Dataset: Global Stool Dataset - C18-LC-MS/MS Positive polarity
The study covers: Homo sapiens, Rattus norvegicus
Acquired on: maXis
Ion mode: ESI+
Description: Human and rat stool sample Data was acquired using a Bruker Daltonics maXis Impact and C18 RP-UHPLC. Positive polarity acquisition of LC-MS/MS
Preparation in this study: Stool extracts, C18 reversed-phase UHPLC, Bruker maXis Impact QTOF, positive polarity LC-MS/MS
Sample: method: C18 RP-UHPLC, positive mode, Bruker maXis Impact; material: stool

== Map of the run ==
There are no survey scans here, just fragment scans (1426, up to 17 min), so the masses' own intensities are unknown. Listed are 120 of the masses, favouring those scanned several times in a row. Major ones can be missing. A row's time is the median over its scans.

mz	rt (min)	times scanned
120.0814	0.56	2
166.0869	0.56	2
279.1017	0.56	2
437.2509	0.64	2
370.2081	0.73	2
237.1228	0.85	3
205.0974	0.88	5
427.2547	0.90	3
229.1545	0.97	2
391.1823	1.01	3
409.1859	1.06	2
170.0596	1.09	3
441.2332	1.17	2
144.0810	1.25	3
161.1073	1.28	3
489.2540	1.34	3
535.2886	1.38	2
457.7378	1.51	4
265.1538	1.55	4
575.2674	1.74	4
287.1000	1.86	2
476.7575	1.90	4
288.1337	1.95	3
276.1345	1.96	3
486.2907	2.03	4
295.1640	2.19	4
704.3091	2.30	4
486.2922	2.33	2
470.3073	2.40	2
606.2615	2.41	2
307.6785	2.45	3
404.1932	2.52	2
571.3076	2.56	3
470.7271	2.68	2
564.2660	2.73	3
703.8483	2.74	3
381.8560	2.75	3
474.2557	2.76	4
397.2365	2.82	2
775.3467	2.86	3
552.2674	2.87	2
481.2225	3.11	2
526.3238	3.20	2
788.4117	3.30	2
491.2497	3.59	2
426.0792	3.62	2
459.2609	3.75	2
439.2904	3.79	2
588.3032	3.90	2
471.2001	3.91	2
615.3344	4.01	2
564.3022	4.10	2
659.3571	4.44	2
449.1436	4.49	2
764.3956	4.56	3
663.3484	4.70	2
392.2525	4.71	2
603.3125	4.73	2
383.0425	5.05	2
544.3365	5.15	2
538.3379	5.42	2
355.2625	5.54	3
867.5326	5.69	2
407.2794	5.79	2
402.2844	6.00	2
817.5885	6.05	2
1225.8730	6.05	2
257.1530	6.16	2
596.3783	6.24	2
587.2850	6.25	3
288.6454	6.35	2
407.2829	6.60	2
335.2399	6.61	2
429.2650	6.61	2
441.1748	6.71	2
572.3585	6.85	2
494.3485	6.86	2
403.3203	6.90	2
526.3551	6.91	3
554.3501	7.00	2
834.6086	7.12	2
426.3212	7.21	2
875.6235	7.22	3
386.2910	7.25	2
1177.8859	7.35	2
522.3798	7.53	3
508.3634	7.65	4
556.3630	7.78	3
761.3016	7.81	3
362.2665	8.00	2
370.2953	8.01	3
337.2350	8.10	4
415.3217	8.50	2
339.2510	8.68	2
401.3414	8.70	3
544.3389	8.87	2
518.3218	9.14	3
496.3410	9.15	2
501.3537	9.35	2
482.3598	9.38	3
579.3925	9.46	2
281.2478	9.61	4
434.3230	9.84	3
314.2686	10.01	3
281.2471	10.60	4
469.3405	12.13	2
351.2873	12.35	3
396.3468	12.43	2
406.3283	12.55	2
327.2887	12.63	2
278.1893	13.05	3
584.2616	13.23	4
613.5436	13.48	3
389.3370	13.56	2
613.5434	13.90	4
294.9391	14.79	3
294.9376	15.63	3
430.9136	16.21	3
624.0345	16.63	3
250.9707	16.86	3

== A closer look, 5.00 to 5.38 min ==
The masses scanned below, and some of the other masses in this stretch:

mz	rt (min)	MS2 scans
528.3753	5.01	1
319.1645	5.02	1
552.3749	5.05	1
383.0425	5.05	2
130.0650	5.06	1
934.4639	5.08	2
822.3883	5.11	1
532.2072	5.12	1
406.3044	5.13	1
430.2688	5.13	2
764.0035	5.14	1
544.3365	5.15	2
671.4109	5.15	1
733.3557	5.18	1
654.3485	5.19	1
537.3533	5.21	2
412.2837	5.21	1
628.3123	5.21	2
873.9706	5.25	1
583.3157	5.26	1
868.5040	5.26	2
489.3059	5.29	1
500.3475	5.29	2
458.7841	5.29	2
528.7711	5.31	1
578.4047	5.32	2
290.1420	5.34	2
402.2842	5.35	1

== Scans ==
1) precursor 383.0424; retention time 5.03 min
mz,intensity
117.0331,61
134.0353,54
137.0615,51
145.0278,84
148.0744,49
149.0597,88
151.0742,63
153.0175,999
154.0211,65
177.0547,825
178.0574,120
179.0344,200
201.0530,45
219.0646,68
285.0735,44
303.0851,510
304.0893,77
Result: C16H15O9S+; most likely C16H14O9S as [M+H]+. No structure assigned. (p = 0.97).
Peaks: 303.0851 C16H15O6+ loss of SO3; 285.0735 C16H13O5+ loss of H2O4S; 219.0646 C12H11O4+; 201.0530 C12H9O3+; 179.0344 C9H7O4+; 177.0547 C10H9O3+; 153.0175 C7H5O4+; 151.0742 C9H11O2+; 149.0597 C9H9O2+; 145.0278 C9H5O2+; 117.0331 C8H5O+
Structure candidates for C16H14O9S [M+H]+, most likely first: Hesperetin 7-sulfate, COc1ccc(C2CC(=O)c3c(O)cc(OS(=O)(=O)O)cc3O2)cc1O 9%; COc1cc(C2CC(=O)c3c(O)cc(OS(=O)(=O)O)cc3O2)ccc1O 4%; something else 87%

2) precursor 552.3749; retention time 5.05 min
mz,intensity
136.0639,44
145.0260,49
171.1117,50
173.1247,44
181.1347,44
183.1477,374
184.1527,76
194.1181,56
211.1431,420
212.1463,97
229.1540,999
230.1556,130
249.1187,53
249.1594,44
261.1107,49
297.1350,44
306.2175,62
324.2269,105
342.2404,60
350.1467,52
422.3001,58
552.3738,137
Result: C28H50N5O6+; most likely C28H49N5O6 as [M+H]+. No structure assigned. (p = 0.93).
Peaks: 552.3738 precursor; 422.3001 C23H40N3O4+; 324.2269 C17H30N3O3+; 306.2175 C17H28N3O2+; 297.1350 C16H17N4O2+; 261.1107 C15H17O4+; 249.1594 C14H21N2O2+; 249.1187 C8H17N4O5+; 229.1540 C11H21N2O3+; 211.1431 C11H19N2O2+; 194.1181 C11H16NO2+; 171.1117 C8H15N2O2+
Structure candidates for C28H49N5O6 [M+H]+, most likely first: CC(C)CC(N)C(=O)N1CCCC1C(=O)NC(CC(C)C)C(=O)N1CCCC1C(=O)NC(CC(C)C)C(=O)O 17%; CCC(C)C(N)C(=O)N1CCCC1C(=O)NC(C(=O)N1CCCC1C(=O)NC(C(=O)O)C(C)CC)C(C)CC (in silico) 16%; something else 67%

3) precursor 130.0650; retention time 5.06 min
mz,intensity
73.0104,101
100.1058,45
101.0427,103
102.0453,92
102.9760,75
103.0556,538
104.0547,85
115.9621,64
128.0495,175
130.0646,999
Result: Ion formula probably C9H8N+. May be an in-source fragment.

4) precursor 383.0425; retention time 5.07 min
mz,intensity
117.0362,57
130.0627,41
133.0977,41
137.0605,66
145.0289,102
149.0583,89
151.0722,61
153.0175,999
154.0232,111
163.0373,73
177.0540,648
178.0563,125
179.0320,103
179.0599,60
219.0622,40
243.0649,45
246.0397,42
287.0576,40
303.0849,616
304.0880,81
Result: C16H15O9S+; most likely C16H14O9S as [M+H]+. No structure assigned. (p = 0.97).
Peaks: 303.0849 C16H15O6+ loss of SO3; 243.0649 C14H11O4+; 177.0540 C10H9O3+; 153.0175 C7H5O4+; 149.0583 C9H9O2+; 145.0289 C9H5O2+; 137.0605 C8H9O2+; 117.0362 C5H9OS+
Structure candidates for C16H14O9S [M+H]+, most likely first: Hesperetin 7-sulfate, COc1ccc(C2CC(=O)c3c(O)cc(OS(=O)(=O)O)cc3O2)cc1O 9%; COc1cc(C2CC(=O)c3c(O)cc(OS(=O)(=O)O)cc3O2)ccc1O 4%; something else 87%

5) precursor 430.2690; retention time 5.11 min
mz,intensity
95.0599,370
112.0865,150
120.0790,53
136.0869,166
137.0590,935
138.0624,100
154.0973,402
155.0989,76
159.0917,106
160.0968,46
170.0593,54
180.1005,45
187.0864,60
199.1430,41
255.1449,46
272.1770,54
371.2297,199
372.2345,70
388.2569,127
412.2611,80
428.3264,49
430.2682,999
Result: Losses from the precursor: C2H2O to 388.2569. Small ions: 95.0599 C5H7N2+. Candidate ion formulas, none certain: C24H36N3O4+ 0.44. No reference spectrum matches.

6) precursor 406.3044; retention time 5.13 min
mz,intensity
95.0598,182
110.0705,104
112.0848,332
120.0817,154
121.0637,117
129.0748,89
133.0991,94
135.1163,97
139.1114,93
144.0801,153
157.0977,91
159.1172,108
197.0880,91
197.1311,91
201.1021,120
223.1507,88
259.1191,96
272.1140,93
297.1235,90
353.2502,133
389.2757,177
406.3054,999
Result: Losses from the precursor: NH3 to 389.2757. Small ions: 159.1172 C12H15+, 144.0801 C10H10N+, 135.1163 C10H15+, 120.0817 C8H10N+, 110.0705 C5H8N3+, 95.0598 C5H7N2+. Candidate ion formulas, none certain: C21H41N3NaO3+ 0.17. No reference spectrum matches.

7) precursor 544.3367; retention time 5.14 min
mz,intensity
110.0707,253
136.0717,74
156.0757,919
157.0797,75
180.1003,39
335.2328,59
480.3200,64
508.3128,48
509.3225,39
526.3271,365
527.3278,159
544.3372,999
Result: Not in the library, but it fragments like His-CDCA (CC(CCC(=O)NC(Cc1c[nH]cn1)C(=O)O)C1CCC2C3C(O)CC4CC(O)CCC4(C)C3CCC12C) offset by +13.9793 = +O -H2. Likely C30H45N3O6, observed as [M+H]+. The scaffold is a hypothesis.
Peaks: 544.3372 precursor; 526.3271 C30H44N3O5+ loss of H2O; 508.3128 C30H42N3O4+ loss of 2 H2O; 480.3200 C29H42N3O3+ loss of CH2O2 + H2O; 335.2328 C19H31N2O3+; 156.0757 C6H10N3O2+; 110.0707 C5H8N3+

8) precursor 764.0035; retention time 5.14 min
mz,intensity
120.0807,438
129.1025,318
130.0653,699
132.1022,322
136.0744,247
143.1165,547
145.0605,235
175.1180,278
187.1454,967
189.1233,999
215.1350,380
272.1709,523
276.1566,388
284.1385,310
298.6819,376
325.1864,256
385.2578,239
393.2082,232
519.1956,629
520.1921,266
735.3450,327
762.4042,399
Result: Small ions: 132.1022 C6H14NO2+, 130.0653 C9H8N+, 129.1025 C6H13N2O+, 120.0807 C8H10N+. No confident formula. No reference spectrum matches.

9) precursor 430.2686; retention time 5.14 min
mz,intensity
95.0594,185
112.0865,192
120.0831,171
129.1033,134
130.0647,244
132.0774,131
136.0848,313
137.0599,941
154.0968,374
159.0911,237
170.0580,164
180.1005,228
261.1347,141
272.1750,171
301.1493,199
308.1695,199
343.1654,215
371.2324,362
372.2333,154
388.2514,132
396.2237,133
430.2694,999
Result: Small ions: 159.0911 C10H11N2+, 130.0647 C9H8N+. Candidate ion formulas, none certain: C24H36N3O4+ 0.08. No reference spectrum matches.

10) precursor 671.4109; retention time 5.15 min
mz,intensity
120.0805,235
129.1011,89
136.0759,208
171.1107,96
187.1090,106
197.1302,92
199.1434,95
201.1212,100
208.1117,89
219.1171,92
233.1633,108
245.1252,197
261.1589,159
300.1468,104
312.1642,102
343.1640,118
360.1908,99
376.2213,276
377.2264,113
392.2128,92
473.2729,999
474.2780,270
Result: C35H55N6O7+; most likely C35H54N6O7 as [M+H]+. No structure assigned. A better scan would help confirm this. (p = 0.75).
Peaks: 392.2128 C15H30N5O7+; 376.2213 C20H30N3O4+; 360.1908 C19H26N3O4+; 312.1642 C13H22N5O4+; 261.1589 C15H21N2O2+; 219.1171 C17H15+; 208.1117 C15H14N+; 199.1434 C10H19N2O2+; 187.1090 C11H13N3+•; 136.0759 C8H10NO+; 129.1011 C6H13N2O+; 120.0805 C8H10N+
Structure candidates for C35H54N6O7 [M+H]+, most likely first: CC(C)CC(NC(=O)C(Cc1ccccc1)NC(=O)C1CCCN1C(=O)C1CCCN1C(=O)C(NC(=O)C(N)C(C)C)C(C)C)C(=O)O 41%; CCC(C)C(NC(=O)C(Cc1ccccc1)NC(=O)C1CCCN1C(=O)C1CCCN1C(=O)C(NC(=O)C(N)C(C)C)C(C)C)C(=O)O (in silico) 4%; something else 55%

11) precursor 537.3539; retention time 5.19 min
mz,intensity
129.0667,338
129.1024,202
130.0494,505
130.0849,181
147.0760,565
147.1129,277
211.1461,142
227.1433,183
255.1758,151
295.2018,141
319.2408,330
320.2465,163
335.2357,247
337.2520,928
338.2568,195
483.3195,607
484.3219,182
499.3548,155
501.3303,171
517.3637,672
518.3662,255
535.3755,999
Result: Tentatively Gln-CA, CC(CCC(=O)NC(CCC(N)=O)C(=O)O)C1CCC2C3C(O)CC4CC(O)CCC4(C)C3CC(O)C12C (C29H48N2O7, [M+H]+).

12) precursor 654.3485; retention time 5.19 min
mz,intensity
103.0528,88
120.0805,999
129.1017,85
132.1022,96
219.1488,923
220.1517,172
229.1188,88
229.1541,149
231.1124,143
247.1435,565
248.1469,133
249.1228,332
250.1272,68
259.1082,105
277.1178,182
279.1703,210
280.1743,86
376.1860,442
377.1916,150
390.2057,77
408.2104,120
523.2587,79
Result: C34H48N5O8+; most likely C34H47N5O8 as [M+H]+. No structure assigned. (p = 0.95). Likely class: Carboxylic acids and derivatives.
Peaks: 523.2587 C33H35N2O4+; 390.2057 C25H28NO3+; 376.1860 C19H26N3O5+; 279.1703 C15H23N2O3+; 277.1178 C14H17N2O4+; 259.1082 C14H15N2O3+; 249.1228 C13H17N2O3+; 247.1435 C14H19N2O2+; 231.1124 C13H15N2O2+; 229.1541 C11H21N2O3+; 229.1188 C10H17N2O4+; 219.1488 C13H19N2O+; 132.1022 C6H14NO2+; 129.1017 C6H13N2O+; 120.0805 C8H10N+
Structure candidates for C34H47N5O8 [M+H]+, most likely first: CC(C)CC(NC(=O)C(Cc1ccccc1)NC(=O)C(CCC(=O)O)NC(=O)C(NC(=O)C(N)Cc1ccccc1)C(C)C)C(=O)O (in silico) 14%; CCC(C)C(NC(=O)C(Cc1ccccc1)NC(=O)C(CCC(=O)O)NC(=O)C(NC(=O)C(N)Cc1ccccc1)C(C)C)C(=O)O (in silico) 3%; something else 83%

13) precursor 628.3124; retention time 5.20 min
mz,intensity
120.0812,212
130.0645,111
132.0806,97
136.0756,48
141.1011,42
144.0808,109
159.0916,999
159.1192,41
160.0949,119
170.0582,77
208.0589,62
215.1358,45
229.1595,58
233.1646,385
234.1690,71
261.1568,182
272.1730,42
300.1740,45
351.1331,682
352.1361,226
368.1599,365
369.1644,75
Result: C35H42N5O6+; most likely C35H41N5O6 as [M+H]+. No structure assigned. (p = 0.96). Likely class: Polypeptides.
Peaks: 368.1599 C20H22N3O4+; 351.1331 C20H19N2O4+; 300.1740 C22H22N+; 233.1646 C14H21N2O+; 229.1595 C16H21O+; 159.0916 C10H11N2+; 144.0808 C10H10N+; 141.1011 C7H13N2O+; 136.0756 C8H10NO+; 132.0806 C9H10N+; 130.0645 C9H8N+; 120.0812 C8H10N+
Structure candidates for C35H41N5O6 [M+H]+, most likely first: CCC(C)C(NC(=O)C(N)Cc1ccccc1)C(=O)NC(Cc1c[nH]c2ccccc12)C(=O)NC(Cc1ccc(O)cc1)C(=O)O (in silico) 9%; CC(C)CC(NC(=O)C(N)Cc1ccccc1)C(=O)NC(Cc1c[nH]c2ccccc12)C(=O)NC(Cc1ccc(O)cc1)C(=O)O (in silico) 4%; something else 87%

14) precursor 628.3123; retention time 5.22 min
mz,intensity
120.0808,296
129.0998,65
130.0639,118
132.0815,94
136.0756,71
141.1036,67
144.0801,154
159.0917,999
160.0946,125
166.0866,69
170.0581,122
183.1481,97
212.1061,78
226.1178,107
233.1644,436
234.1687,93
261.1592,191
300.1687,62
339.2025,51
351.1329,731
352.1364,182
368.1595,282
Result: C35H42N5O6+; most likely C35H41N5O6 as [M+H]+. No structure assigned. (p = 0.95).
Peaks: 368.1595 C20H22N3O4+; 351.1329 C20H19N2O4+; 339.2025 C16H27N4O4+; 300.1687 C17H22N3O2+; 261.1592 C15H21N2O2+; 233.1644 C14H21N2O+; 226.1178 C10H16N3O3+; 212.1061 C14H14NO+; 183.1481 C10H19N2O+; 166.0866 C9H12NO2+; 159.0917 C10H11N2+; 144.0801 C10H10N+; 136.0756 C8H10NO+; 132.0815 C9H10N+; 130.0639 C9H8N+; 120.0808 C8H10N+
Structure candidates for C35H41N5O6 [M+H]+, most likely first: CCC(C)C(NC(=O)C(N)Cc1ccccc1)C(=O)NC(Cc1c[nH]c2ccccc12)C(=O)NC(Cc1ccc(O)cc1)C(=O)O (in silico) 9%; CC(C)CC(NC(=O)C(N)Cc1ccccc1)C(=O)NC(Cc1c[nH]c2ccccc12)C(=O)NC(Cc1ccc(O)cc1)C(=O)O (in silico) 4%; something else 87%

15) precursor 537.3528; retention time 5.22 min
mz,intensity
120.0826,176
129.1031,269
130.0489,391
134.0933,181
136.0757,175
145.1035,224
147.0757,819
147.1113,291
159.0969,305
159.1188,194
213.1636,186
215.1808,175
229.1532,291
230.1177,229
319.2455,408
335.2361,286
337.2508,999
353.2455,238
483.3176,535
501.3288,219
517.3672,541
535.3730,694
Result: Composition C29H49N2O7+; not identified further. (p = 0.99).
Peaks: 501.3288 C29H45N2O5+ loss of 2 H2O; 319.2455 C17H35O5+; 230.1177 C14H16NO2+; 229.1532 C11H21N2O3+; 213.1636 C16H21+; 147.0757 C5H11N2O3+; 136.0757 C8H10NO+; 130.0489 C5H8NO3+; 129.1031 C6H13N2O+

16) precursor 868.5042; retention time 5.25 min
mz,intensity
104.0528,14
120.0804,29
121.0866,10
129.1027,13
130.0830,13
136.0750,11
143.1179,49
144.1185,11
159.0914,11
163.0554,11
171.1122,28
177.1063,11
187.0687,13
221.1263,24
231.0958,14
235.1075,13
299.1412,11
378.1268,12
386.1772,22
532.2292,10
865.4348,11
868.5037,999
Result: Small ions: 159.0914 C10H11N2+, 129.1027 C6H13N2O+, 120.0804 C8H10N+. No confident formula. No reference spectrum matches.

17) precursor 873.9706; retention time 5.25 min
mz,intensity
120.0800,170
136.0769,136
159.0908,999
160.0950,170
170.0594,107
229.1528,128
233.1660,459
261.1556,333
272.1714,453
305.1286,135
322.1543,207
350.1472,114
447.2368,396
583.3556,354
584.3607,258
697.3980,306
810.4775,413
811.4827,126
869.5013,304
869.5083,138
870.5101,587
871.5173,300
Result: Small ions: 159.0908 C10H11N2+, 120.0800 C8H10N+. No confident formula. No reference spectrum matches.

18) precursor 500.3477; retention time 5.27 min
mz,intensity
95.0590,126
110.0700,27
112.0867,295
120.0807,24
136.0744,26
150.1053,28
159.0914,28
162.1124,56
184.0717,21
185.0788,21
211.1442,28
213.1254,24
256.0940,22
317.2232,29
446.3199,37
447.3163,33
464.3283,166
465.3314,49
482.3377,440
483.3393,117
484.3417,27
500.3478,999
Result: C29H46N3O4+; most likely C29H45N3O4 as [M+H]+. No structure assigned. (p = 0.82). Likely class: Steroids and steroid derivatives.
Peaks: 500.3478 precursor; 482.3377 C29H44N3O3+ loss of H2O; 464.3283 C29H42N3O2+ loss of 2 H2O; 317.2232 C19H29N2O2+; 211.1442 C11H19N2O2+; 184.0717 C7H10N3O3+; 162.1124 C7H16NO3+; 159.0914 C10H11N2+; 136.0744 C8H10NO+; 120.0807 C8H10N+; 112.0867 C5H10N3+; 110.0700 C5H8N3+; 95.0590 C5H7N2+
Structure candidates for C29H45N3O4 [M+H]+, most likely first: CC(CCC(=O)NCCc1cnc[nH]1)C1CCC2C3C(=O)CC4CC(O)CCC4(C)C3CC(O)C12C (in silico) 17%; CC(CCC(=O)NCCc1cnc[nH]1)C1CCC2C3C(=O)C(O)C4CC(O)CCC4(C)C3CCC12C (in silico) 3%; something else 80%

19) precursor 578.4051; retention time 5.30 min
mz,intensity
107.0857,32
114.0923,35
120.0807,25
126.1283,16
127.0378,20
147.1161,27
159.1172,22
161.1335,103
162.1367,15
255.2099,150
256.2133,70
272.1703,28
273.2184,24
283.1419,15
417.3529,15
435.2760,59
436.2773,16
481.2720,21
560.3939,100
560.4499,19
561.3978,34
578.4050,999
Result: Tentatively CC1CCC2(NC1)OC1CC3C4CCC5CC(OC6OC(CO)C(O)C(O)C6O)CCC5(C)C4CCC3(C)C1C2C or a related isomer (C33H55NO7, [M+H]+). (p = 0.66). Likely class: Steroids and steroid derivatives.
Peaks: 578.4050 precursor; 560.3939 C33H54NO6+ loss of H2O; 435.2760 C25H39O6+; 417.3529 C31H45+; 283.1419 C14H21NO5+•; 255.2099 C19H27+; 159.1172 C12H15+; 147.1161 C11H15+; 127.0378 C6H7O3+; 126.1283 C8H16N+; 120.0807 C8H10N+; 114.0923 C6H12NO+; 107.0857 C8H11+

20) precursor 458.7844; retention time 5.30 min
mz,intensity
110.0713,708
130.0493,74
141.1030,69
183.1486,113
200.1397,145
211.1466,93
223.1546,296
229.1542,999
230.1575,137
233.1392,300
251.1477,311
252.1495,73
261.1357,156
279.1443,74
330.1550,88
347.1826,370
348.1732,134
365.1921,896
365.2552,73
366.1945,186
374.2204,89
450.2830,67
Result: Small ions: 141.1030 C7H13N2O+, 130.0493 C5H8NO3+. No confident formula. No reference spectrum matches.

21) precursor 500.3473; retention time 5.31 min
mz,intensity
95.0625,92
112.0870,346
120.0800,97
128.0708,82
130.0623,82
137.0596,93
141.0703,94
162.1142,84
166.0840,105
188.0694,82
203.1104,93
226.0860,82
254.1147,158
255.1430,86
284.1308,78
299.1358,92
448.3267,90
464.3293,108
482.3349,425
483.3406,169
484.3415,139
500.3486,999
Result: Ion formula probably C29H46N3O4+. (p = 0.54).
Peaks: 500.3486 precursor; 482.3349 C29H44N3O3+ loss of H2O; 464.3293 C29H42N3O2+ loss of 2 H2O; 448.3267 C26H44N2O4+•; 254.1147 C11H16N3O4+; 226.0860 C14H12NO2+; 188.0694 C11H10NO2+; 162.1142 C10H14N2+•; 141.0703 C11H9+; 137.0596 C8H9O2+; 128.0708 C6H10NO2+; 120.0800 C8H10N+; 112.0870 C5H10N3+

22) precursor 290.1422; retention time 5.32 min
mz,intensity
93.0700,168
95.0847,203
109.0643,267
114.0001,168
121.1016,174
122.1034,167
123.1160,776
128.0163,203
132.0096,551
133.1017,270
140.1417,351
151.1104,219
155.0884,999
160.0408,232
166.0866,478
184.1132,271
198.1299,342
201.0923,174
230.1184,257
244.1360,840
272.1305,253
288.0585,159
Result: C13H24NO4S+; most likely C13H23NO4S as [M+H]+. No structure assigned. (p = 0.98). Likely class: Carboxylic acids and derivatives.
Peaks: 272.1305 C13H22NO3S+ loss of H2O; 244.1360 C12H22NO2S+ loss of CH2O2; 198.1299 C11H20NS+ loss of C2H4O4; 166.0866 C9H12NO2+; 155.0884 C9H15S+; 151.1104 C10H15O+; 133.1017 C10H13+; 128.0163 C5H6NOS+; 123.1160 C9H15+; 121.1016 C9H13+; 114.0001 C4H4NOS+; 109.0643 C7H9O+; 95.0847 C7H11+; 93.0700 C7H9+

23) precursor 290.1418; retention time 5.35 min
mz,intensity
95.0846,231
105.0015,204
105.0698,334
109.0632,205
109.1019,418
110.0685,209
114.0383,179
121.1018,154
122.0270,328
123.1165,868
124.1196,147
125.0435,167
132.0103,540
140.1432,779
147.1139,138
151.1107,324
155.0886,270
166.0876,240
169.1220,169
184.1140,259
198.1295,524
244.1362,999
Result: C13H24NO4S+; most likely C13H23NO4S as [M+H]+. No structure assigned. (p = 0.97).
Peaks: 244.1362 C12H22NO2S+ loss of CH2O2; 198.1295 C11H20NS+ loss of C2H4O4; 184.1140 C10H18NS+; 169.1220 C10H17O2+; 155.0886 C9H15S+; 151.1107 C10H15O+; 140.1432 C9H18N+; 132.0103 C4H6NO2S+; 123.1165 C9H15+; 122.0270 C3H8NO2S+; 121.1018 C9H13+; 109.1019 C8H13+; 105.0698 C8H9+; 95.0846 C7H11+
Structure candidates for C13H23NO4S [M+H]+, most likely first: CCCCCC=CCC(NC(CS)C(=O)O)C(=O)O (in silico) 13%; O=C(O)CCCCCCCCC1NC(C(=O)O)CS1 (in silico) 6%; something else 81%

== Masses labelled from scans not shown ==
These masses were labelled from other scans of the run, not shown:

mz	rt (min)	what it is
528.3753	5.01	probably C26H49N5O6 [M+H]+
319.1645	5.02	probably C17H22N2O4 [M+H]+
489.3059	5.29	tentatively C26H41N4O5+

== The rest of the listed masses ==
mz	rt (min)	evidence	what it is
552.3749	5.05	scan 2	probably C28H49N5O6 [M+H]+
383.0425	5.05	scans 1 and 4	probably C16H14O9S [M+H]+
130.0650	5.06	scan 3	tentatively C9H8N+
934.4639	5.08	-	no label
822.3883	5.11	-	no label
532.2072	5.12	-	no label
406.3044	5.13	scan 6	no label
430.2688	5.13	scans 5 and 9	no label
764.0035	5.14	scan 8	no label
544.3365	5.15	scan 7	probably C30H45N3O6 [M+H]+
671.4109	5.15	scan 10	probably C35H54N6O7 [M+H]+
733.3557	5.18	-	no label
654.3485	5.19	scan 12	probably C34H47N5O8 [M+H]+
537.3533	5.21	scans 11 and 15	tentatively Gln-CA, C29H48N2O7 [M+H]+
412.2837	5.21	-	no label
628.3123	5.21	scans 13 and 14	probably C35H41N5O6 [M+H]+
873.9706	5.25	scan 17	no label
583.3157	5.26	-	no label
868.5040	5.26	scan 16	no label
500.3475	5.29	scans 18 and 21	probably C29H45N3O4 [M+H]+
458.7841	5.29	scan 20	no label
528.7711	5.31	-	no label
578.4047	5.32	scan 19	tentatively CC1CCC2(NC1)OC1CC3C4CCC5CC(OC6OC(CO)C(O)C(O)C6O)CCC5(C)C4CCC3(C)C1C2C or an isomer, C33H55NO7 [M+H]+
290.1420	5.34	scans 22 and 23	probably C13H23NO4S [M+H]+
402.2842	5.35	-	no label